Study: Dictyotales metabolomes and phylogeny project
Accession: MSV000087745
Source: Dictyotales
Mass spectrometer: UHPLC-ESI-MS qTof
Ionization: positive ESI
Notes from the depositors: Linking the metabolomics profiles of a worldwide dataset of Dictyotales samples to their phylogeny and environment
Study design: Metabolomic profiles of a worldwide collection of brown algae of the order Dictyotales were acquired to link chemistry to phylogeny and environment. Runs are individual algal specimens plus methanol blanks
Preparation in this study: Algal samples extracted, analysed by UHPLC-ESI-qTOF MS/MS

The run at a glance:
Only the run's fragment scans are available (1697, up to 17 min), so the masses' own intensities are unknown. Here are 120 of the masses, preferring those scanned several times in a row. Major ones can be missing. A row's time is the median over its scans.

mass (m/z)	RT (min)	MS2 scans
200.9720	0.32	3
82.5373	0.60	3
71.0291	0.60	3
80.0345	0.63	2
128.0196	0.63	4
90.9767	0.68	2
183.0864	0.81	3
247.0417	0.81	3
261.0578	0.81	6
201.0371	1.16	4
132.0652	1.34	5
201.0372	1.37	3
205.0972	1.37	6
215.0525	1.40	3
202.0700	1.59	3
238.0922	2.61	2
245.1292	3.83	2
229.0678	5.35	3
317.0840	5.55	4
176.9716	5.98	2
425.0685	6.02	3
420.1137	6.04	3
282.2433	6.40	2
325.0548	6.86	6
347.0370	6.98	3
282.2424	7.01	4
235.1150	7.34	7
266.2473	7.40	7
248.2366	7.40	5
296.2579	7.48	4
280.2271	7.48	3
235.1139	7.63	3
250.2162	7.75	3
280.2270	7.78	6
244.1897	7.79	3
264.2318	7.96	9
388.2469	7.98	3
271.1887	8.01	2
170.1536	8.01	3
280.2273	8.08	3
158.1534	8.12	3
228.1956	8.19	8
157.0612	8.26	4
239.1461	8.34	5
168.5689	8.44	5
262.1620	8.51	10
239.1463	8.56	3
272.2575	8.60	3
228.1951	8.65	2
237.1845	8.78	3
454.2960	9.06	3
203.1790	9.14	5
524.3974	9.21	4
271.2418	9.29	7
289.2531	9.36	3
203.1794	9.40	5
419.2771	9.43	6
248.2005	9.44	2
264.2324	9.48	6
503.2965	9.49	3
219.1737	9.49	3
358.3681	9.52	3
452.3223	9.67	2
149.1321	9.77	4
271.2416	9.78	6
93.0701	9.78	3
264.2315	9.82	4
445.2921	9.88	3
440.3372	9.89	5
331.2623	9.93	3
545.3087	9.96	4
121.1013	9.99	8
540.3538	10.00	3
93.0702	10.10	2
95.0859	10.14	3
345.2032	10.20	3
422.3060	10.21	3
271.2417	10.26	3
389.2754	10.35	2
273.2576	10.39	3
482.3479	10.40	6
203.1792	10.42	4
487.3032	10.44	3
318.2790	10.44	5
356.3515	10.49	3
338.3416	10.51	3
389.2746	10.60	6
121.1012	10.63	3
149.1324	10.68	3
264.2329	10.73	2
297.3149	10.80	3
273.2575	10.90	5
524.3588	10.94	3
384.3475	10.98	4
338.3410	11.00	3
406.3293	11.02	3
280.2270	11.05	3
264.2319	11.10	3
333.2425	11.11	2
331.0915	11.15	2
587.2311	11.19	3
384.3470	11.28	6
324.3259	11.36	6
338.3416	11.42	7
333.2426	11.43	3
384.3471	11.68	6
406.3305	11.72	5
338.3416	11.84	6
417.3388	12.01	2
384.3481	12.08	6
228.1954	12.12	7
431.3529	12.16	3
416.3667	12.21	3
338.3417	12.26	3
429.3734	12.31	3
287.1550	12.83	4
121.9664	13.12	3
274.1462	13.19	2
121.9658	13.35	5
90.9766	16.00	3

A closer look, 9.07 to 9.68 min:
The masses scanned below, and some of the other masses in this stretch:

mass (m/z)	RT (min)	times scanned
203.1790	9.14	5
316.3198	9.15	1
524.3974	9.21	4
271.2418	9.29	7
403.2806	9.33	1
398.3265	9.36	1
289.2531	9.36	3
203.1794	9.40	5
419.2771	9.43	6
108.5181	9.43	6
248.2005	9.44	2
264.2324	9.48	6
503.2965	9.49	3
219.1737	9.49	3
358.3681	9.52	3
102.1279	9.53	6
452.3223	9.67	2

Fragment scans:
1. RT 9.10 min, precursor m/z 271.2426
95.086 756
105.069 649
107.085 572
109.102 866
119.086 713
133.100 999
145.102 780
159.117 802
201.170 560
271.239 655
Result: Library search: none. No formula scored well. By mass alone: 159.117 C12H15+, 145.102 C11H13+, 133.100 C10H13+, 119.086 C9H11+, 109.102 C8H13+, 107.085 C8H11+, 105.069 C8H9+, 95.086 C7H11+.

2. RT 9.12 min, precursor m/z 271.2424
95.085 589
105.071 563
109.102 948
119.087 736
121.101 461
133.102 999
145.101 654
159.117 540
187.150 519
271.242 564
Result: The ion is C20H31+.
Peak formulas, by exact mass: m/z 271.242 C20H31+ (precursor); m/z 159.117 C12H15+; m/z 145.101 C11H13+; m/z 133.102 C10H13+; m/z 121.101 C9H13+; m/z 119.087 C9H11+; m/z 109.102 C8H13+; m/z 105.071 C8H9+; m/z 95.085 C7H11+

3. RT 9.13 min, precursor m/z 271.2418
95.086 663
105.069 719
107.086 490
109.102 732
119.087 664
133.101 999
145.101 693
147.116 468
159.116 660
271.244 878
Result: The ion is C20H31+.
Peak formulas, by exact mass: m/z 271.244 C20H31+ (precursor); m/z 159.116 C12H15+; m/z 147.116 C11H15+; m/z 145.101 C11H13+; m/z 133.101 C10H13+; m/z 109.102 C8H13+; m/z 107.086 C8H11+; m/z 105.069 C8H9+; m/z 95.086 C7H11+

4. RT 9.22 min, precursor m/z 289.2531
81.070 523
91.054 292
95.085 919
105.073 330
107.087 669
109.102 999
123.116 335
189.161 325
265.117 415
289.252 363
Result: The ion is C20H33O+.

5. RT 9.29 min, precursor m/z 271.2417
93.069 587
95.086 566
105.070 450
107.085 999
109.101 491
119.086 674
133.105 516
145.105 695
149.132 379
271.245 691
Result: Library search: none. No formula scored well. By mass alone: 149.132 C11H17+, 119.086 C9H11+, 109.101 C8H13+, 107.085 C8H11+, 105.070 C8H9+, 95.086 C7H11+.

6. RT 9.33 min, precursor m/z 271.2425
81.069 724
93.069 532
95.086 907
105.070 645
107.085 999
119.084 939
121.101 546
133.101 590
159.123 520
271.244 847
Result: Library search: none. No formula scored well. By mass alone: 133.101 C10H13+, 121.101 C9H13+, 107.085 C8H11+, 105.070 C8H9+, 95.086 C7H11+, 93.069 C7H9+, 81.069 C6H9+.

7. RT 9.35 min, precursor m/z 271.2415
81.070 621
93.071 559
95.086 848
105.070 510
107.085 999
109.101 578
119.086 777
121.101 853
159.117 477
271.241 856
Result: The ion is C20H31+.
Peak formulas, by exact mass: m/z 271.241 C20H31+ (precursor); m/z 159.117 C12H15+; m/z 121.101 C9H13+; m/z 119.086 C9H11+; m/z 109.101 C8H13+; m/z 107.085 C8H11+; m/z 105.070 C8H9+; m/z 95.086 C7H11+; m/z 93.071 C7H9+; m/z 81.070 C6H9+

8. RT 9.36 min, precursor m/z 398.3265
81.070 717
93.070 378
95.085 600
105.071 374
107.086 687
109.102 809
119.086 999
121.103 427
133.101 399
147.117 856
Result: Formula only (level 4): C23H40O4, [M+NH4]+.
Peak formulas, by exact mass: m/z 147.117 C11H15+; m/z 133.101 C10H13+; m/z 119.086 C9H11+; m/z 109.102 C8H13+; m/z 107.086 C8H11+; m/z 105.071 C8H9+; m/z 95.085 C7H11+; m/z 93.070 C7H9+; m/z 81.070 C6H9+

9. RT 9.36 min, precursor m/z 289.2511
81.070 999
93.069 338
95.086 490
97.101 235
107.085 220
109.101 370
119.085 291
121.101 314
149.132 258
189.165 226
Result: Tentative composition C20H33O+.
Peak formulas, by exact mass: m/z 149.132 C11H17+; m/z 121.101 C9H13+; m/z 119.085 C9H11+; m/z 109.101 C8H13+; m/z 107.085 C8H11+; m/z 97.101 C7H13+; m/z 95.086 C7H11+; m/z 93.069 C7H9+; m/z 81.070 C6H9+

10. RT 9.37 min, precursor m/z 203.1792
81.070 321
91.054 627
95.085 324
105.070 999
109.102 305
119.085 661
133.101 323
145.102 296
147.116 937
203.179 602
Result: The ion is C15H23+.
Peak formulas, by exact mass: m/z 203.179 C15H23+ (precursor); m/z 147.116 C11H15+ (loss of C4H8); m/z 145.102 C11H13+ (loss of C4H10); m/z 133.101 C10H13+ (loss of C5H10); m/z 119.085 C9H11+ (loss of C6H12); m/z 109.102 C8H13+ (loss of C7H10); m/z 105.070 C8H9+ (loss of C7H14); m/z 95.085 C7H11+; m/z 91.054 C7H7+; m/z 81.070 C6H9+

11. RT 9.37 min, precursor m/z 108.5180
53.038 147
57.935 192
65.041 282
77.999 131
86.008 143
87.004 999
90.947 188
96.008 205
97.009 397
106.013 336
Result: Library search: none. No formula scored well.

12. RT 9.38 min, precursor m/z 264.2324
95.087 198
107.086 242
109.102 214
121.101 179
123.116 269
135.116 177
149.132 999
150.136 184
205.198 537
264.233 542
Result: C17H30NO+; most likely C17H29NO as [M+H]+. No structure assigned.
Ranked candidates for C17H29NO [M+H]+: CC(=O)NC12CCCC(C)(CCC3C1CC3(C)C)C2, p=6%; CC(=O)NC1CC(C)(C)C2CCC3(C)CCCC12C3, p=4%; not listed, p=90%
Peak formulas, by exact mass: m/z 264.233 C17H30NO+ (precursor); m/z 149.132 C11H17+; m/z 135.116 C10H15+; m/z 123.116 C9H15+; m/z 121.101 C9H13+; m/z 109.102 C8H13+; m/z 107.086 C8H11+

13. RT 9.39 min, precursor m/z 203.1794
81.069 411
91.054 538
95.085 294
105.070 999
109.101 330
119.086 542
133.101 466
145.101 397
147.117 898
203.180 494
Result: The ion is C15H23+.
Peak formulas, by exact mass: m/z 203.180 C15H23+ (precursor); m/z 147.117 C11H15+ (loss of C4H8); m/z 145.101 C11H13+ (loss of C4H10); m/z 133.101 C10H13+ (loss of C5H10); m/z 119.086 C9H11+ (loss of C6H12); m/z 109.101 C8H13+ (loss of C7H10); m/z 105.070 C8H9+ (loss of C7H14); m/z 95.085 C7H11+; m/z 91.054 C7H7+; m/z 81.069 C6H9+

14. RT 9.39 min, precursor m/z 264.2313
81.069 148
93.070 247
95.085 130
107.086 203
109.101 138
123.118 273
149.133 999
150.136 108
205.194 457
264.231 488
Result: The ion is C17H30NO+.
Peak formulas, by exact mass: m/z 264.231 C17H30NO+ (precursor); m/z 205.194 C15H25+ (loss of C2H5NO); m/z 149.133 C11H17+; m/z 123.118 C9H15+; m/z 109.101 C8H13+; m/z 107.086 C8H11+; m/z 95.085 C7H11+; m/z 93.070 C7H9+; m/z 81.069 C6H9+

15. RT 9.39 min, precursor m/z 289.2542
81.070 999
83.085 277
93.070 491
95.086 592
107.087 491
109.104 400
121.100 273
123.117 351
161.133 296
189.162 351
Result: The ion is C20H33O+.
Peak formulas, by exact mass: m/z 161.133 C12H17+; m/z 123.117 C9H15+; m/z 107.087 C8H11+; m/z 95.086 C7H11+; m/z 93.070 C7H9+; m/z 83.085 C6H11+; m/z 81.070 C6H9+

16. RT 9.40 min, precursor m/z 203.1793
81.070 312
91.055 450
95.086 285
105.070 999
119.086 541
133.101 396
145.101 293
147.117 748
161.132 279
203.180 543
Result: The ion is C15H23+.
Peak formulas, by exact mass: m/z 203.180 C15H23+ (precursor); m/z 161.132 C12H17+ (loss of C3H6); m/z 147.117 C11H15+ (loss of C4H8); m/z 145.101 C11H13+ (loss of C4H10); m/z 133.101 C10H13+ (loss of C5H10); m/z 119.086 C9H11+ (loss of C6H12); m/z 105.070 C8H9+ (loss of C7H14); m/z 95.086 C7H11+; m/z 91.055 C7H7+; m/z 81.070 C6H9+

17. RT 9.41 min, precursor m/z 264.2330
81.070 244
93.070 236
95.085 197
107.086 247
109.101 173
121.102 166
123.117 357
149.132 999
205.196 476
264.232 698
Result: The ion is C17H30NO+. Class: Prenol lipids.
Peak formulas, by exact mass: m/z 264.232 C17H30NO+ (precursor); m/z 205.196 C15H25+ (loss of C2H5NO); m/z 149.132 C11H17+; m/z 123.117 C9H15+; m/z 121.102 C9H13+; m/z 109.101 C8H13+; m/z 107.086 C8H11+; m/z 95.085 C7H11+; m/z 93.070 C7H9+; m/z 81.070 C6H9+

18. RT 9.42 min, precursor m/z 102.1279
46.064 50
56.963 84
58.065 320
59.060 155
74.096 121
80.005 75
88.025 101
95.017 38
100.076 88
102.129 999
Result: [M+H]+ of C6H15N; best candidate, uncertain: Triethylamine, CCN(CC)CC.

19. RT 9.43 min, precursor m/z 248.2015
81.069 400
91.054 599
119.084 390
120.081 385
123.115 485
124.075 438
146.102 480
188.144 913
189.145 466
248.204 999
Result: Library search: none. No formula scored well. By mass alone: 120.081 C8H10N+, 91.054 C7H7+, 81.069 C6H9+. Often a marker: 120.081 (phenylalanine immonium), 91.054 (benzyl or tropylium); isomers are possible.

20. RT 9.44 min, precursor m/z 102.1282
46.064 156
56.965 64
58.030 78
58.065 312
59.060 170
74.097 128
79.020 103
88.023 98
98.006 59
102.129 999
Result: [M+H]+ of C6H15N; best candidate, uncertain: Triethylamine, CCN(CC)CC.

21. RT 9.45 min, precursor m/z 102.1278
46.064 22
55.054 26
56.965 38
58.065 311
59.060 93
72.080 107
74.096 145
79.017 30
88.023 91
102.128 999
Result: [M+H]+ of C6H15N, probably Triethylamine, CCN(CC)CC. Class: Organonitrogen compounds.
Ranked candidates for C6H15N [M+H]+: Triethylamine, CCN(CC)CC, p=81%; not listed, p=19%
Peak formulas, by exact mass: m/z 102.128 C6H16N+ (precursor); m/z 74.096 C4H12N+ (loss of C2H4); m/z 72.080 C4H10N+ (loss of C2H6); m/z 58.065 C3H8N+ (loss of C3H8); m/z 55.054 C4H7+; m/z 46.064 C2H8N+ (loss of C4H8)

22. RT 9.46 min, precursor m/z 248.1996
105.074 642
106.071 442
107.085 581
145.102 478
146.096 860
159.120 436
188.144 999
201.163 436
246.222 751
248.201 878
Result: The ion is C16H26NO+.

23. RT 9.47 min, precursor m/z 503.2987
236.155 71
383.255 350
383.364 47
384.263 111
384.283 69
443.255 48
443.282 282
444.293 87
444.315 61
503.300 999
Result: The ion is C27H44NaO7+. This scan alone may not settle the call.
Peak formulas, by exact mass: m/z 503.300 C27H44NaO7+ (precursor); m/z 443.282 C27H39O5+; m/z 384.263 C23H37NaO3+•; m/z 383.255 C23H36NaO3+

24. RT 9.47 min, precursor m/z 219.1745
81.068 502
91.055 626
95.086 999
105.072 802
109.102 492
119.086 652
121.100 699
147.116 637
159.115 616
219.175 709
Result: The ion is C15H23O+.

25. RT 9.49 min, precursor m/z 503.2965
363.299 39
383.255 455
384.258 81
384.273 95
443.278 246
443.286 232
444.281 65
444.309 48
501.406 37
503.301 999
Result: The ion is C27H44NaO7+.
Peak formulas, by exact mass: m/z 503.301 C27H44NaO7+ (precursor); m/z 443.278 C25H40NaO5+ (loss of C2H4O2); m/z 383.255 C23H36NaO3+

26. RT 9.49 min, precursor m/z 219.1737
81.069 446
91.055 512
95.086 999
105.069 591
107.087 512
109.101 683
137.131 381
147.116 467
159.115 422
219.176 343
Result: The ion is C15H23O+.

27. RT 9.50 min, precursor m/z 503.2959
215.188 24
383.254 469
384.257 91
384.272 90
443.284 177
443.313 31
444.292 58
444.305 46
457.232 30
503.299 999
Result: The ion is C27H44NaO7+. This scan alone may not settle the call.
Peak formulas, by exact mass: m/z 503.299 C27H44NaO7+ (precursor); m/z 383.254 C23H36NaO3+

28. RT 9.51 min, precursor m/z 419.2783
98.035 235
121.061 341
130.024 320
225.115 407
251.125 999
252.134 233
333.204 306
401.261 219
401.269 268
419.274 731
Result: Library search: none. No formula scored well. Neutral losses: H2O to 401.269. By mass alone: 98.035 C3H4N3O+.

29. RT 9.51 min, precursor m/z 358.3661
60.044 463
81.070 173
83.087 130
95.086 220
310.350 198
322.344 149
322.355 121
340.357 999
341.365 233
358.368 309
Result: C22H48NO2+; most likely C22H47NO2 as [M+H]+. No structure assigned.
Peak formulas, by exact mass: m/z 358.368 C22H48NO2+ (precursor); m/z 340.357 C22H46NO+ (loss of H2O); m/z 95.086 C7H11+; m/z 81.070 C6H9+; m/z 60.044 C2H6NO+

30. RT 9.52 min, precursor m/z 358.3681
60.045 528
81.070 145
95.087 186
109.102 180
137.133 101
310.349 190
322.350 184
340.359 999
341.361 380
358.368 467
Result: C22H48NO2+; most likely C22H47NO2 as [M+H]+. No structure assigned.
Peak formulas, by exact mass: m/z 358.368 C22H48NO2+ (precursor); m/z 340.359 C22H46NO+ (loss of H2O); m/z 137.133 C10H17+; m/z 109.102 C8H13+; m/z 81.070 C6H9+; m/z 60.045 C2H6NO+

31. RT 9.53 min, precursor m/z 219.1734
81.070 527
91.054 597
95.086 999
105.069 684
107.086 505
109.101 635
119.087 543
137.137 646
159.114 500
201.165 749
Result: The ion is C15H23O+. Much of the strong signal is not assigned to this ion.

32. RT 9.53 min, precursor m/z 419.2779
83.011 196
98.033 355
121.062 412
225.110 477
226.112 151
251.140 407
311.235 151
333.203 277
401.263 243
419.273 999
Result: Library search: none. No formula scored well.

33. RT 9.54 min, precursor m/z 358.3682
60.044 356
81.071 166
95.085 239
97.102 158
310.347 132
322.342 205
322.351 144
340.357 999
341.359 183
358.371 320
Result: C22H48NO2+; most likely C22H47NO2 as [M+H]+. No structure assigned.
Peak formulas, by exact mass: m/z 358.371 C22H48NO2+ (precursor); m/z 340.357 C22H46NO+ (loss of H2O); m/z 310.347 C21H44N+ (loss of CH4O2); m/z 97.102 C7H13+; m/z 95.085 C7H11+; m/z 81.071 C6H9+; m/z 60.044 C2H6NO+

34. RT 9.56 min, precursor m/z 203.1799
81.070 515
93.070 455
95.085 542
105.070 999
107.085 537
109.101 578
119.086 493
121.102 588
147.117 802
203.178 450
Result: The ion is C15H23+.
Peak formulas, by exact mass: m/z 203.178 C15H23+ (precursor); m/z 147.117 C11H15+ (loss of C4H8); m/z 119.086 C9H11+ (loss of C6H12); m/z 109.101 C8H13+ (loss of C7H10); m/z 107.085 C8H11+ (loss of C7H12); m/z 105.070 C8H9+ (loss of C7H14); m/z 95.085 C7H11+; m/z 93.070 C7H9+; m/z 81.070 C6H9+

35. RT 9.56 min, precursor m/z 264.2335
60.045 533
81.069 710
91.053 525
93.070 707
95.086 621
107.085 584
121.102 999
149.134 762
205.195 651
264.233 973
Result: Tentative composition C17H30NO+. This scan alone may not settle the call.
Peak formulas, by exact mass: m/z 264.233 C17H30NO+ (precursor); m/z 205.195 C15H25+ (loss of C2H5NO); m/z 121.102 C9H13+; m/z 95.086 C7H11+; m/z 93.070 C7H9+; m/z 91.053 C7H7+; m/z 81.069 C6H9+; m/z 60.045 C2H6NO+

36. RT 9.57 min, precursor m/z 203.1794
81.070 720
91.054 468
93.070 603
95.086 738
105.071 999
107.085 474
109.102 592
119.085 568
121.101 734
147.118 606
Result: The ion is C15H23+.
Peak formulas, by exact mass: m/z 147.118 C11H15+ (loss of C4H8); m/z 121.101 C9H13+ (loss of C6H10); m/z 119.085 C9H11+ (loss of C6H12); m/z 107.085 C8H11+ (loss of C7H12); m/z 105.071 C8H9+ (loss of C7H14); m/z 95.086 C7H11+; m/z 93.070 C7H9+; m/z 91.054 C7H7+; m/z 81.070 C6H9+

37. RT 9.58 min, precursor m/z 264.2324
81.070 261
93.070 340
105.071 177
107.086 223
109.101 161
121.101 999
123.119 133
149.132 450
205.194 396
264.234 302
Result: The ion is C17H30NO+. Class: Prenol lipids.
Peak formulas, by exact mass: m/z 264.234 C17H30NO+ (precursor); m/z 149.132 C11H17+; m/z 121.101 C9H13+; m/z 109.101 C8H13+; m/z 107.086 C8H11+; m/z 105.071 C8H9+; m/z 93.070 C7H9+; m/z 81.070 C6H9+

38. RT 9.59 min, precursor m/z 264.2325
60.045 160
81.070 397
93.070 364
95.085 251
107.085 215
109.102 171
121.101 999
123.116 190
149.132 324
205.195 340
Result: The ion is C17H30NO+. Class: Prenol lipids.
Ranked candidates for C17H29NO [M+H]+: CC(=O)NC1(C)CCC(C(C)=CC=CC(C)C)CC1, p=16%; CC(=O)NC(C)(CCC=C(C)C)C1CC=C(C)CC1 (in silico), p=6%; CC(=O)NC12CCCC(C)(CCC3C1CC3(C)C)C2, p=4%; not listed, p=74%
Peak formulas, by exact mass: m/z 205.195 C15H25+ (loss of C2H5NO); m/z 149.132 C11H17+; m/z 121.101 C9H13+; m/z 109.102 C8H13+; m/z 107.085 C8H11+; m/z 95.085 C7H11+; m/z 93.070 C7H9+; m/z 81.070 C6H9+; m/z 60.045 C2H6NO+

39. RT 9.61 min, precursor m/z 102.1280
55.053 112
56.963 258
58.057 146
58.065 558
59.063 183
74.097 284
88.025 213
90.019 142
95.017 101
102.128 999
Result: [M+H]+ of C6H15N; best candidate, uncertain: Triethylamine, CCN(CC)CC.

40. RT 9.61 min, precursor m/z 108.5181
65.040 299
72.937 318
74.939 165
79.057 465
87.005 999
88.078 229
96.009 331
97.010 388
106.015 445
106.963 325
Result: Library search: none. No formula scored well.

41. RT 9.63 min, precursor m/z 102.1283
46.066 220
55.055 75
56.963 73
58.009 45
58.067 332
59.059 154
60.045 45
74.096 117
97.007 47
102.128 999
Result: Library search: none. No formula scored well. Neutral losses: C2H4 to 74.096, C4H8 to 46.066. By mass alone: 74.096 C4H12N+.

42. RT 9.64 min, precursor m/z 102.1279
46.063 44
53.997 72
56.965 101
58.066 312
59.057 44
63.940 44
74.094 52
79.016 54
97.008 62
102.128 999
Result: The ion is C6H16N+. This scan alone may not settle the call.

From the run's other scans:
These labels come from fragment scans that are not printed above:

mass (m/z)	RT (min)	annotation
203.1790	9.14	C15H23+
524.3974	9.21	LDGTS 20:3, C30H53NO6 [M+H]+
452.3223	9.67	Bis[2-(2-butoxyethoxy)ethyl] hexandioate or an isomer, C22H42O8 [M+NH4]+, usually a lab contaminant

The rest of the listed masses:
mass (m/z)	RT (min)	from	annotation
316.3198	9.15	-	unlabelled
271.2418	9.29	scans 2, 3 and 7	C20H31+
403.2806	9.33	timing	probably [M+Na]+ of the molecule that gives 398.3265 (C23H40O4)
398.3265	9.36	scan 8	probably C23H40O4 [M+NH4]+
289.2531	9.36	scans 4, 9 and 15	probably C20H33O+
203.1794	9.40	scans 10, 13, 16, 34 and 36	C15H23+
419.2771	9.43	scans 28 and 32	unlabelled
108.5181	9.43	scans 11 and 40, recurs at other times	unlabelled (perhaps background, or a peak's tail)
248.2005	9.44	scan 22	probably C16H26NO+
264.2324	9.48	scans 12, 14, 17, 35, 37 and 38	probably C17H29NO [M+H]+
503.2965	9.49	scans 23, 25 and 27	probably C27H44NaO7+
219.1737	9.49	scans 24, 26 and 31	probably C15H23O+
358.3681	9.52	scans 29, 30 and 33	probably C22H47NO2 [M+H]+
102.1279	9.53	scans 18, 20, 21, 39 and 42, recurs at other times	likely Triethylamine, C6H15N [M+H]+, usually a lab contaminant (perhaps background, or a peak's tail)

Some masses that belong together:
- At 9.36 min, 2 masses probably come from one molecule, C23H40O4: 398.3265 [M+NH4]+ and 403.2806 [M+Na]+.